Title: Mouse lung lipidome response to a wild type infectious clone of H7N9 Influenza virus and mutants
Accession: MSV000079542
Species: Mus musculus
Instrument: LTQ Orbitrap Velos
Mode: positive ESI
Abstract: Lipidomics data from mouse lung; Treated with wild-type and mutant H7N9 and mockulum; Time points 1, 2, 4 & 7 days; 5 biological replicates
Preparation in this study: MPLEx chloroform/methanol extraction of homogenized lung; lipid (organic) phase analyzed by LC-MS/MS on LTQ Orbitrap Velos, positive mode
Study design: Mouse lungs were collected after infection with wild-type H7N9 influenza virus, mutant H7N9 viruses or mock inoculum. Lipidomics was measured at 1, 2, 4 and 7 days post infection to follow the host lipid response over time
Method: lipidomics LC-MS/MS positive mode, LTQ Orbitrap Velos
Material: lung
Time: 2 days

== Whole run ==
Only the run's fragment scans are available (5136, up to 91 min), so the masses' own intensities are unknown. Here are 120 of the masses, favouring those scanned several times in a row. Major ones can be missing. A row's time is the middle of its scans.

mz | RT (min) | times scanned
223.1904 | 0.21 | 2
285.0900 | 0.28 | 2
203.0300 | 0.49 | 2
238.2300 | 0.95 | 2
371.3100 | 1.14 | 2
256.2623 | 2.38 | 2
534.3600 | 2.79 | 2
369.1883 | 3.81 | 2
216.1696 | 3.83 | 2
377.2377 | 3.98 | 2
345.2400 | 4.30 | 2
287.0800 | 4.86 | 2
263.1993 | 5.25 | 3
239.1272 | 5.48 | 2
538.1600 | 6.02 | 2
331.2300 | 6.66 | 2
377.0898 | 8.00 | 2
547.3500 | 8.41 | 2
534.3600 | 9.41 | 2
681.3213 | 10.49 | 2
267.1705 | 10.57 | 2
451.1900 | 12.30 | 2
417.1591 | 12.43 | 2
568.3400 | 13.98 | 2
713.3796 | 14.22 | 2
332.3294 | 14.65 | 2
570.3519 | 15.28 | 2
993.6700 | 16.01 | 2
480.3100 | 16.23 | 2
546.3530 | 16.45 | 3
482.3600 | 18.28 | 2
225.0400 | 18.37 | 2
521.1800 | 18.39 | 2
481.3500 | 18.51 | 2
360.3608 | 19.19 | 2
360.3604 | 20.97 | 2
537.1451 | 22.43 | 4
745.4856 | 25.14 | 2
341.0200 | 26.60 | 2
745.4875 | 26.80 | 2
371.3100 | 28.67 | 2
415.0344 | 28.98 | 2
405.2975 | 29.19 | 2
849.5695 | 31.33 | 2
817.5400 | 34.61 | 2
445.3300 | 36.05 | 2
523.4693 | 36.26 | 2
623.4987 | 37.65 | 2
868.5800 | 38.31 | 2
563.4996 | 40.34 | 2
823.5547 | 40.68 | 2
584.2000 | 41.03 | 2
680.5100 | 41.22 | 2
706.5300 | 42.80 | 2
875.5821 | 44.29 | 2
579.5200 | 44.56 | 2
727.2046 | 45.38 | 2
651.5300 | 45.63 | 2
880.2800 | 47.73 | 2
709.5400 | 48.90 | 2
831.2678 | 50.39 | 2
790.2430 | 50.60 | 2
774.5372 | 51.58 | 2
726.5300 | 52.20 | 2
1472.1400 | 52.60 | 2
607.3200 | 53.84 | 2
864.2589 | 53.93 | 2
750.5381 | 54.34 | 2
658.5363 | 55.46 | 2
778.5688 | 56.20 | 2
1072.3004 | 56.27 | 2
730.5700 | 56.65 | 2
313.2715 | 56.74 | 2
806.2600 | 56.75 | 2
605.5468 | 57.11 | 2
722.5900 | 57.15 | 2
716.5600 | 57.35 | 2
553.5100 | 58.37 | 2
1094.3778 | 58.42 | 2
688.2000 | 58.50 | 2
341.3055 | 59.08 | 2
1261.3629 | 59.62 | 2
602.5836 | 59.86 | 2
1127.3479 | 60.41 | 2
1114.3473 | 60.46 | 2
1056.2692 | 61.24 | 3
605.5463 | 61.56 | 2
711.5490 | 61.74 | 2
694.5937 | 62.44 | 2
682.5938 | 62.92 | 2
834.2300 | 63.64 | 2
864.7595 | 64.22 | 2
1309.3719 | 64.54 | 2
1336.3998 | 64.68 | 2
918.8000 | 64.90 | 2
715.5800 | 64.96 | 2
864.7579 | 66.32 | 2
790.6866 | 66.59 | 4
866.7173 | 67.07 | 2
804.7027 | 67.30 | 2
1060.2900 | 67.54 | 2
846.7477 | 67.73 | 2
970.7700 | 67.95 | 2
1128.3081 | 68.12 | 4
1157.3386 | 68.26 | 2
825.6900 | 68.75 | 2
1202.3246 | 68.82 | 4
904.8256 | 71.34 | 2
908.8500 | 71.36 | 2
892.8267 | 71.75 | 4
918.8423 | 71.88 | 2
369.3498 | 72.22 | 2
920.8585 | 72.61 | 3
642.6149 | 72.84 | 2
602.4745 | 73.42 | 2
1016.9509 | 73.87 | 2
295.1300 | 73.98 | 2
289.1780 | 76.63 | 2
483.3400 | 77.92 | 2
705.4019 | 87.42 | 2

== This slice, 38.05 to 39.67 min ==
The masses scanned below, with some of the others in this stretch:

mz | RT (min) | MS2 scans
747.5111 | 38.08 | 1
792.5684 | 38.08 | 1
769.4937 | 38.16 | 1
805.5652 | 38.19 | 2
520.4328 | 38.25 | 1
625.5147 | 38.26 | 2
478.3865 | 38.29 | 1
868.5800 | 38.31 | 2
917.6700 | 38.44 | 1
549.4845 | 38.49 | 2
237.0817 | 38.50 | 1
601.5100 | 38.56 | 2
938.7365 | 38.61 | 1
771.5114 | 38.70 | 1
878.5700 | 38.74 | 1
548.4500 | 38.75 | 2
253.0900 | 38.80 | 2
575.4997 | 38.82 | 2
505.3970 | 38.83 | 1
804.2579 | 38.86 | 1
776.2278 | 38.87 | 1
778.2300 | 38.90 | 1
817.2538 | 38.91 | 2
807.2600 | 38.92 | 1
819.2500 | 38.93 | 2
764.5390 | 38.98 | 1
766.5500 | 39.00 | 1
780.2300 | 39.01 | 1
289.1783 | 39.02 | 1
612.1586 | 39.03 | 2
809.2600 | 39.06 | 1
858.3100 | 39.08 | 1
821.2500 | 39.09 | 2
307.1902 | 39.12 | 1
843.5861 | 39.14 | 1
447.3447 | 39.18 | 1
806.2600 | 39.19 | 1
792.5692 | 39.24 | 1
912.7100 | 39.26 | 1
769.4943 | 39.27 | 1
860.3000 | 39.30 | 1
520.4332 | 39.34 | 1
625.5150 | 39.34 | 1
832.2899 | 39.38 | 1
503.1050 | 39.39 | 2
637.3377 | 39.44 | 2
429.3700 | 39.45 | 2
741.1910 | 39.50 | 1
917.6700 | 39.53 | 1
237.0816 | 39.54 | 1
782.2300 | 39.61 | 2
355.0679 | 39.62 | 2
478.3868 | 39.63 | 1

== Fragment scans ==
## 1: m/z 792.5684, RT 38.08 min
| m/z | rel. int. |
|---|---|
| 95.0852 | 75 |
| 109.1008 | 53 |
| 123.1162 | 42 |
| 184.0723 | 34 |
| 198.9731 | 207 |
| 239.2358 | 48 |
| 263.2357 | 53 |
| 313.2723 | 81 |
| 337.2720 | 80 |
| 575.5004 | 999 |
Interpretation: Ion formula probably C42H83NO10P+. (p = 0.62).
Assigned peaks: 575.5004 C37H67O4+; 337.2720 C21H37O3+; 313.2723 C19H37O3+; 263.2357 C18H31O+; 239.2358 C16H31O+; 123.1162 C9H15+; 109.1008 C8H13+; 95.0852 C7H11+

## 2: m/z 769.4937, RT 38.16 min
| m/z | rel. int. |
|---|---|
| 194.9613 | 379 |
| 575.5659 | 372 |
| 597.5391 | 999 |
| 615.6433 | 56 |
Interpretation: Ion formula probably C40H75NaO10P+. Another ion of the same compound would help confirm this.

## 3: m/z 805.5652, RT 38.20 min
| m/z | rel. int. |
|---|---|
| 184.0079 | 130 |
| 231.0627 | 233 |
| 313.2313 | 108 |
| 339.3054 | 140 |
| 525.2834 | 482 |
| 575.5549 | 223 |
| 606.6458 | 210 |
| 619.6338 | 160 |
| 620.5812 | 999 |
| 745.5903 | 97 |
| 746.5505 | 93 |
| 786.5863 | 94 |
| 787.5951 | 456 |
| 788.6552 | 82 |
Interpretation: Ion formula probably C42H82N2O10P+.

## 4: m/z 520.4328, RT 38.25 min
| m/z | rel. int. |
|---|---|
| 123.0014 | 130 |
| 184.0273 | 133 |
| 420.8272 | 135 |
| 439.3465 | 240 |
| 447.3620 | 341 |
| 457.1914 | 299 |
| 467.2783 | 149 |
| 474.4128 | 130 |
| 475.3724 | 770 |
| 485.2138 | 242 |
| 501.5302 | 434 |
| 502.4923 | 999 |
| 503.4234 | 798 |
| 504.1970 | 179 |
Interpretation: Ion formula probably C32H58NO4+. This scan alone may not settle the call. Some main peaks are unassigned, so the spectrum may be mixed.

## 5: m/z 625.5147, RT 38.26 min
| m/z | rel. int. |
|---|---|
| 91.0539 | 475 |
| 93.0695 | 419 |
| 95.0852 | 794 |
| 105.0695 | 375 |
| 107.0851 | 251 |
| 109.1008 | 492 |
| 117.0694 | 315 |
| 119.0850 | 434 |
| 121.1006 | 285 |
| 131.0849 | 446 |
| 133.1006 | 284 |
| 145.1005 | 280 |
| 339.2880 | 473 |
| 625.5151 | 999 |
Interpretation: Ion C41H69O4+, likely [M+H-H2O]+ of C41H70O5; structure open. (p = 0.98). Class: Glycerolipids.
Assigned peaks: 625.5151 C41H69O4+ (precursor); 339.2880 C21H39O3+; 145.1005 C11H13+; 133.1006 C10H13+; 131.0849 C10H11+; 121.1006 C9H13+; 119.0850 C9H11+; 117.0694 C9H9+; 109.1008 C8H13+; 107.0851 C8H11+; 105.0695 C8H9+; 95.0852 C7H11+; 93.0695 C7H9+; 91.0539 C7H7+

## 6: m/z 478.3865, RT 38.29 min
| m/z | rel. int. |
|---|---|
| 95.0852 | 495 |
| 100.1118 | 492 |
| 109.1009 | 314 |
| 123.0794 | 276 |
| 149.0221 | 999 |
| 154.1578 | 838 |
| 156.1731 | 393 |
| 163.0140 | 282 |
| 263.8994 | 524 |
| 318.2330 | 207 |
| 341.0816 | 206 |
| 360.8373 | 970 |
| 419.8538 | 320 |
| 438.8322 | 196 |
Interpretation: Ion formula probably C29H52NO4+. (p = 0.80).
Assigned peaks: 156.1731 C10H22N+; 154.1578 C10H20N+; 149.0221 C8H5O3+; 123.0794 C8H11O+; 109.1009 C8H13+; 95.0852 C7H11+

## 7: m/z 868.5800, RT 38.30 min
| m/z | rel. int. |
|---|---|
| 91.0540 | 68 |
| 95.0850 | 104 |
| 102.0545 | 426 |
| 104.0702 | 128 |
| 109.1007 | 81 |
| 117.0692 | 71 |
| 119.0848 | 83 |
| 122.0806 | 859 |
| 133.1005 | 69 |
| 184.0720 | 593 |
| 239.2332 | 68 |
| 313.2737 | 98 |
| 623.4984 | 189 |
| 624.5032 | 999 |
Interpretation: Precursor ion composition C51H83NO8P+; no structure assigned.
Assigned peaks: 184.0720 C5H15NO4P+; 133.1005 C10H13+; 122.0806 C4H12NO3+; 119.0848 C9H11+; 117.0692 C9H9+; 109.1007 C8H13+; 104.0702 C4H10NO2+; 102.0545 C4H8NO2+; 95.0850 C7H11+; 91.0540 C7H7+

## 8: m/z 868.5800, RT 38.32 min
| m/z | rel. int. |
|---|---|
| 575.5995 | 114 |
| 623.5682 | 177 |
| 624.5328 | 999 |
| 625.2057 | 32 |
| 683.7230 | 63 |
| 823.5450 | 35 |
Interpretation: Tentatively the lipid PS 41:6 (C47H80NO10P, [M+NH4]+). The selected precursor is its M+1 isotope peak. (p = 0.53)

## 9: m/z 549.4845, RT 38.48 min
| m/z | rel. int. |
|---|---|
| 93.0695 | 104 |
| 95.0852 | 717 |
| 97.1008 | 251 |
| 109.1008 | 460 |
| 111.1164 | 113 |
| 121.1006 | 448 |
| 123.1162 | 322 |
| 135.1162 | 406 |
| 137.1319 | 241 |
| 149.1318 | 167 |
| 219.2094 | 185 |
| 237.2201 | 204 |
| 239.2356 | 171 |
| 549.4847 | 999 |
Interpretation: Ion formula C35H65O4+; adduct and structure open. (p = 0.99). Class: Glycerolipids.
Assigned peaks: 549.4847 C35H65O4+ (precursor); 239.2356 C16H31O+; 237.2201 C16H29O+; 219.2094 C16H27+; 149.1318 C11H17+; 137.1319 C10H17+; 135.1162 C10H15+; 123.1162 C9H15+; 121.1006 C9H13+; 111.1164 C8H15+; 109.1008 C8H13+; 97.1008 C7H13+; 95.0852 C7H11+; 93.0695 C7H9+

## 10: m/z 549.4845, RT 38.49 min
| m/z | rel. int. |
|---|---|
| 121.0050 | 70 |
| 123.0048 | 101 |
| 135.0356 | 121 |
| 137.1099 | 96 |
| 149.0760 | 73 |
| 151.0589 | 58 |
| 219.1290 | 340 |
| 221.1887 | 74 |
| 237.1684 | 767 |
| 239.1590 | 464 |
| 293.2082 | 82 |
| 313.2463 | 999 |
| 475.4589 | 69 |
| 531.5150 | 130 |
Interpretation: Ion formula C35H65O4+; adduct and structure open. This scan alone may not settle the call. Some main peaks are unassigned, so the spectrum may be mixed.

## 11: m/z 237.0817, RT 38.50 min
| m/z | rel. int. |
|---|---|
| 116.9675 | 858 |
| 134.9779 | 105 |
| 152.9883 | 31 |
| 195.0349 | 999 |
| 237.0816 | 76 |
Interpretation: Likely inorganic or metal-containing ion. (p = 0.93)

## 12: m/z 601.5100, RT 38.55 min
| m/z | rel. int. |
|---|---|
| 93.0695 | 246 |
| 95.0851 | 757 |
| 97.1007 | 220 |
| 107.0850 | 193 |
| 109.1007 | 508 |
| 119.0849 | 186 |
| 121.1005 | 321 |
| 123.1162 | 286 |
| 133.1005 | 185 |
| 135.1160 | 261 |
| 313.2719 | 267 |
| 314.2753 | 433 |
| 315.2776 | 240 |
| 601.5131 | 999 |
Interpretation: Small ions: 135.1160 C10H15+, 133.1005 C10H13+, 123.1162 C9H15+, 121.1005 C9H13+, 119.0849 C9H11+, 109.1007 C8H13+, 107.0850 C8H11+, 97.1007 C7H13+, 95.0851 C7H11+, 93.0695 C7H9+.

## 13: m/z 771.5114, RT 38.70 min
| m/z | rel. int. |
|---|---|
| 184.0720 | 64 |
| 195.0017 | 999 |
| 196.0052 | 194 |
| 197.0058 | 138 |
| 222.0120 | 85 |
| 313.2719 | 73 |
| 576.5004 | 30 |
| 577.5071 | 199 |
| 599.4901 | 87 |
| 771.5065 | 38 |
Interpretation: Ion formula probably C40H77NaO10P+.
Assigned peaks: 771.5065 C40H77NaO10P+ (precursor); 313.2719 C19H37O3+; 195.0017 C3H9NaO6P+

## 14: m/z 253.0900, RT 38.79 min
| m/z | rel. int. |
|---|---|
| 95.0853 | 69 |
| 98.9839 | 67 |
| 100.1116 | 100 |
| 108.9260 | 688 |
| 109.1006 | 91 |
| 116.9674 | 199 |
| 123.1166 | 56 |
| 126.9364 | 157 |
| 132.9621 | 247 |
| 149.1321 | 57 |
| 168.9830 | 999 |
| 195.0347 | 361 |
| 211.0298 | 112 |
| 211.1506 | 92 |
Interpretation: Small ions: 149.1321 C11H17+, 123.1166 C9H15+, 109.1006 C8H13+, 95.0853 C7H11+.

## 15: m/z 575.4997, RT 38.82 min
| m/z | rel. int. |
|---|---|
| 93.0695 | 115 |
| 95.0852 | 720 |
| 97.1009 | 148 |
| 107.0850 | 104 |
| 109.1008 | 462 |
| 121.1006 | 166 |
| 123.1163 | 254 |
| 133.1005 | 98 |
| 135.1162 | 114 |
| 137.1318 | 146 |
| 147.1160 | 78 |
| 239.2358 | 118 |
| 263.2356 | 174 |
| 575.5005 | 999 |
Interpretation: Ion formula C37H67O4+; adduct and structure open. (p = 0.99). Class: Glycerolipids.
Assigned peaks: 575.5005 C37H67O4+ (precursor); 263.2356 C18H31O+; 239.2358 C16H31O+; 147.1160 C11H15+; 137.1318 C10H17+; 135.1162 C10H15+; 133.1005 C10H13+; 123.1163 C9H15+; 121.1006 C9H13+; 109.1008 C8H13+; 107.0850 C8H11+; 97.1009 C7H13+; 95.0852 C7H11+; 93.0695 C7H9+

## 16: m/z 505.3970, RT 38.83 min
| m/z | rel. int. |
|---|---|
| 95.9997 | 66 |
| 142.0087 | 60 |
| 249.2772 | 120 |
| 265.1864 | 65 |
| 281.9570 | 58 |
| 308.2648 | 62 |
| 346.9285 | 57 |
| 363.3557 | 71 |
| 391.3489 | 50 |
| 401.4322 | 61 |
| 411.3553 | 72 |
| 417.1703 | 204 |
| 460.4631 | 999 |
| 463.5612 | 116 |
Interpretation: Ion formula probably C30H53N2O4+. This scan alone may not settle the call. Some main peaks are unassigned, so the spectrum may be mixed.

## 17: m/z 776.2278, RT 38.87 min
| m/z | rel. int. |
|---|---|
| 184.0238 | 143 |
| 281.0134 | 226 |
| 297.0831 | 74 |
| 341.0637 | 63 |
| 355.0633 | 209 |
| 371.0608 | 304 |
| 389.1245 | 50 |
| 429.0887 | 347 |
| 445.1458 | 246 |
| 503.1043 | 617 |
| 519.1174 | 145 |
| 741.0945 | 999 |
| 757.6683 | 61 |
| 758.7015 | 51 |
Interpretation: Likely siloxane background ion. This scan alone may not settle the call. (p = 0.93)

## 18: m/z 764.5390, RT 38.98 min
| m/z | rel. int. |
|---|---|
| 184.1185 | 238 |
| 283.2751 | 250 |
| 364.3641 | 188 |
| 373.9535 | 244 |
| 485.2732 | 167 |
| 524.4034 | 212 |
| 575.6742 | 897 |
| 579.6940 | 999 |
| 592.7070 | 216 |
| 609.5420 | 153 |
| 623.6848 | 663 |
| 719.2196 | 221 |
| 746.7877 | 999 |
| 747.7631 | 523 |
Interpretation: Ion formula probably C40H79NO10P+. Some main peaks are unassigned, so the spectrum may be mixed.

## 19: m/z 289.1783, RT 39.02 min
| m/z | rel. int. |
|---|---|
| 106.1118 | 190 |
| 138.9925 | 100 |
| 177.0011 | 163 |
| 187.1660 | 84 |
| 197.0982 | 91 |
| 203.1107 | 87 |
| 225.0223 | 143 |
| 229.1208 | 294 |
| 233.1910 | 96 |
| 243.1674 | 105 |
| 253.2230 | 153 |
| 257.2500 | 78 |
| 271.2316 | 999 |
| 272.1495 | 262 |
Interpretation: Ion formula probably C18H25O3+. This scan alone may not settle the call. Some main peaks are unassigned, so the spectrum may be mixed.

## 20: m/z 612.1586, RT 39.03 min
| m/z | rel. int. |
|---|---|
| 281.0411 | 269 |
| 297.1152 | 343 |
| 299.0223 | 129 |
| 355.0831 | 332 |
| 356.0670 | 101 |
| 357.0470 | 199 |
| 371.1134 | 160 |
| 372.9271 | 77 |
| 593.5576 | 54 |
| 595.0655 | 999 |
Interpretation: Likely siloxane background ion. This scan alone may not settle the call. (p = 0.93)

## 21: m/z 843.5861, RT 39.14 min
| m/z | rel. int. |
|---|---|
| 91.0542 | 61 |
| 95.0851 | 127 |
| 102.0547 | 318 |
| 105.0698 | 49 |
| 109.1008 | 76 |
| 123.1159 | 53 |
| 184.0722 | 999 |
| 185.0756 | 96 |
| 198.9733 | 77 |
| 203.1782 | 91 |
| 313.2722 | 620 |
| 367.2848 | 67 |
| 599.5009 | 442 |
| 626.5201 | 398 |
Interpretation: Small ions: 123.1159 C9H15+, 109.1008 C8H13+, 102.0547 C4H8NO2+, 95.0851 C7H11+, 91.0542 C7H7+.

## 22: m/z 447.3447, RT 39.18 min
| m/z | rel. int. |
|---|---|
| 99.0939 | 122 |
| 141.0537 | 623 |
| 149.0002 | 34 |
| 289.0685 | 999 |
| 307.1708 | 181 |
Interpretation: Ion formula probably C28H47O4+. This scan alone may not settle the call. Some main peaks are unassigned, so the spectrum may be mixed.

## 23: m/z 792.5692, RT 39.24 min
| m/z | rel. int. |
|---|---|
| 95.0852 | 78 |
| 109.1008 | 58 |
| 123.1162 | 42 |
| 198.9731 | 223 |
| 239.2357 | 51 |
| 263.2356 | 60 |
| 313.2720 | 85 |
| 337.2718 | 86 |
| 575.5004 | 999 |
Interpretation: Ion formula probably C42H83NO10P+. (p = 0.62).
Assigned peaks: 575.5004 C37H67O4+; 337.2718 C21H37O3+; 313.2720 C19H37O3+; 263.2356 C18H31O+; 239.2357 C16H31O+; 123.1162 C9H15+; 109.1008 C8H13+; 95.0852 C7H11+

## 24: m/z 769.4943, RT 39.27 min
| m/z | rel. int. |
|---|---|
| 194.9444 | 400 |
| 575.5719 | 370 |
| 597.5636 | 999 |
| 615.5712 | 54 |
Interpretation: Ion formula probably C40H75NaO10P+. This scan alone may not settle the call.

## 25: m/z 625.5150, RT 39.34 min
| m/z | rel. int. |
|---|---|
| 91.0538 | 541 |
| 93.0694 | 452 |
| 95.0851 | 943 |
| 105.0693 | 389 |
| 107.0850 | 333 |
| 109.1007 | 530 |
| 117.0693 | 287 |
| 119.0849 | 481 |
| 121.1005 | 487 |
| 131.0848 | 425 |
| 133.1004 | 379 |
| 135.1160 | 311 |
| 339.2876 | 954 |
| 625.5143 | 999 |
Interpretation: Ion C41H69O4+, likely [M+H-H2O]+ of C41H70O5; structure open. (p = 0.98). Class: Glycerolipids.
Assigned peaks: 625.5143 C41H69O4+ (precursor); 339.2876 C21H39O3+; 135.1160 C10H15+; 133.1004 C10H13+; 131.0848 C10H11+; 121.1005 C9H13+; 119.0849 C9H11+; 117.0693 C9H9+; 109.1007 C8H13+; 107.0850 C8H11+; 105.0693 C8H9+; 95.0851 C7H11+; 93.0694 C7H9+; 91.0538 C7H7+

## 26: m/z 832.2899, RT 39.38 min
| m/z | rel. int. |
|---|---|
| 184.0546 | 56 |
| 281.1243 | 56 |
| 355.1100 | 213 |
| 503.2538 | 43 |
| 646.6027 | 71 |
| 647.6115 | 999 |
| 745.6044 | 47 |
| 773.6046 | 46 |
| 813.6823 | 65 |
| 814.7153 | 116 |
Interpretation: Likely siloxane background ion. This scan alone may not settle the call. (p = 0.93)

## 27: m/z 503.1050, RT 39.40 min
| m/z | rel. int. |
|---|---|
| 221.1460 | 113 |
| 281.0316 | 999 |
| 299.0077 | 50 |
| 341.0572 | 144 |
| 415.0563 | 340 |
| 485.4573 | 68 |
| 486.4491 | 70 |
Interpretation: Likely siloxane background ion. This scan alone may not settle the call. (p = 0.93)

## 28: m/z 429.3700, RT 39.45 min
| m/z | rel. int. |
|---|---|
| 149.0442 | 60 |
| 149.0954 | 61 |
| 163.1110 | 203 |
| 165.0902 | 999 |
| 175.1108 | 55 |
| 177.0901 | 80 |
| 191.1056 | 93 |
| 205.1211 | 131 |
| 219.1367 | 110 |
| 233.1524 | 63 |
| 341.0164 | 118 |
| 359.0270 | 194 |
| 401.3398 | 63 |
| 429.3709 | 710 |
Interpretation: Ion formula C29H49O2+; adduct and structure open. (p = 0.99). Class: Prenol lipids.
Assigned peaks: 429.3709 C29H49O2+ (precursor); 401.3398 C27H45O2+ (loss of C2H4); 233.1524 C15H21O2+; 219.1367 C14H19O2+; 205.1211 C13H17O2+; 191.1056 C12H15O2+; 177.0901 C11H13O2+; 175.1108 C12H15O+; 165.0902 C10H13O2+; 163.1110 C11H15O+; 149.0954 C10H13O+

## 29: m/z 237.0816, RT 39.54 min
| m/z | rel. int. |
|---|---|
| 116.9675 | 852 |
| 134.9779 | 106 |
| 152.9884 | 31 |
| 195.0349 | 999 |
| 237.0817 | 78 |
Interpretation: Likely inorganic or metal-containing ion. (p = 0.93)

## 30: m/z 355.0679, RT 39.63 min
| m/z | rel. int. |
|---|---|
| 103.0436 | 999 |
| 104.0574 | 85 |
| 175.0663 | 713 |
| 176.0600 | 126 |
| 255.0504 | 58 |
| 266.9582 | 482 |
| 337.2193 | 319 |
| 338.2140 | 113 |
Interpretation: Likely siloxane background ion. This scan alone may not settle the call. (p = 0.93)

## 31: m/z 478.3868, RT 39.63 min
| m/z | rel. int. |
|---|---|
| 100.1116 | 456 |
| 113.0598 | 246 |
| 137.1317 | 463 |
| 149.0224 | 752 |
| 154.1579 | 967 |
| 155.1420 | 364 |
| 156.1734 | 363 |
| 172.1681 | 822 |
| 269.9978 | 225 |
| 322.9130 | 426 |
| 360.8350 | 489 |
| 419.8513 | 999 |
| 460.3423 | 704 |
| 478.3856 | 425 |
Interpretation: Ion formula probably C29H52NO4+. This scan alone may not settle the call. (p = 0.75).
Assigned peaks: 478.3856 C29H52NO4+ (precursor); 172.1681 C10H22NO+; 156.1734 C10H22N+; 155.1420 C10H19O+; 154.1579 C10H20N+; 149.0224 C8H5O3+; 137.1317 C10H17+; 113.0598 C6H9O2+; 100.1116 C6H14N+

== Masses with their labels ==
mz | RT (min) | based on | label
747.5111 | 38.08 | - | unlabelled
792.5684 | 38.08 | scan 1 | tentatively C42H83NO10P+
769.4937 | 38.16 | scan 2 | tentatively C40H75NaO10P+
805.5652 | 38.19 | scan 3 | tentatively C42H82N2O10P+
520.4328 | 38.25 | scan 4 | tentatively C32H58NO4+ (the spectrum may be mixed)
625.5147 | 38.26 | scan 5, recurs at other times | probably C41H70O5 [M+H-H2O]+ (perhaps background, or a peak's tail)
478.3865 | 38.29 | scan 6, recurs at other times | tentatively C29H52NO4+ (perhaps background, or a peak's tail)
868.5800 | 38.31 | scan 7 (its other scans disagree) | C51H83NO8P+
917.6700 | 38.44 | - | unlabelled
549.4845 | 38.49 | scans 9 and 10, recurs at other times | C35H65O4+ (perhaps background, or a peak's tail)
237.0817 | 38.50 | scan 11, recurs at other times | probably an inorganic or metal-containing ion (perhaps background, or a peak's tail)
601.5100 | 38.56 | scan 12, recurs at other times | unlabelled (perhaps background, or a peak's tail)
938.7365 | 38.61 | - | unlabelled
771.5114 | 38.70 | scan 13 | tentatively C40H77NaO10P+
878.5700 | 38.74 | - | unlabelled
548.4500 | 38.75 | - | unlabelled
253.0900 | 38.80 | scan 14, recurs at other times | unlabelled (perhaps background, or a peak's tail)
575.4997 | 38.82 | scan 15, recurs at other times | C37H67O4+ (perhaps background, or a peak's tail)
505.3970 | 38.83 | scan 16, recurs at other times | tentatively C30H53N2O4+ (the spectrum may be mixed) (perhaps background, or a peak's tail)
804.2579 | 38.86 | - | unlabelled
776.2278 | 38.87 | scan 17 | probably a siloxane background ion
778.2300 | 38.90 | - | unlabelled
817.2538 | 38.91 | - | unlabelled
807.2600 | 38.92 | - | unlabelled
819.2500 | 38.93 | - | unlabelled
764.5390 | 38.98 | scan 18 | tentatively C40H79NO10P+ (the spectrum may be mixed)
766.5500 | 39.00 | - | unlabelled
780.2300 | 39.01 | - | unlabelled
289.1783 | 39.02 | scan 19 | tentatively C18H25O3+ (the spectrum may be mixed)
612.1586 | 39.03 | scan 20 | probably a siloxane background ion
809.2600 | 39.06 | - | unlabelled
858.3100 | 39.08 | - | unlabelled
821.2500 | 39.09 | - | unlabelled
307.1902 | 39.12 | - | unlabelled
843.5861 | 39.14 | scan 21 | unlabelled
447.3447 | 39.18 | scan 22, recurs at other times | tentatively C28H47O4+ (the spectrum may be mixed) (perhaps background, or a peak's tail)
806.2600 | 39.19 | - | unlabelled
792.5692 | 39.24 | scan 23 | tentatively C42H83NO10P+
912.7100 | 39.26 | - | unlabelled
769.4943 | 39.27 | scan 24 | tentatively C40H75NaO10P+
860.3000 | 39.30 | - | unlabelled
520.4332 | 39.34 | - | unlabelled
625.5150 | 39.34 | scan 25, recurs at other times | probably C41H70O5 [M+H-H2O]+ (perhaps background, or a peak's tail)
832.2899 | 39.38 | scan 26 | probably a siloxane background ion
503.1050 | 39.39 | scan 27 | probably a siloxane background ion
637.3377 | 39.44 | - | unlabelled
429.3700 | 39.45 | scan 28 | C29H49O2+
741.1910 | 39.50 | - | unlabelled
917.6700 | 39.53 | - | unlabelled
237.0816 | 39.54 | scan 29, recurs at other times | probably an inorganic or metal-containing ion (perhaps background, or a peak's tail)
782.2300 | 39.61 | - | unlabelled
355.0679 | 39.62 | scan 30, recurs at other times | probably a siloxane background ion (perhaps background, or a peak's tail)
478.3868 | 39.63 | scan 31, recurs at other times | tentatively C29H52NO4+ (perhaps background, or a peak's tail)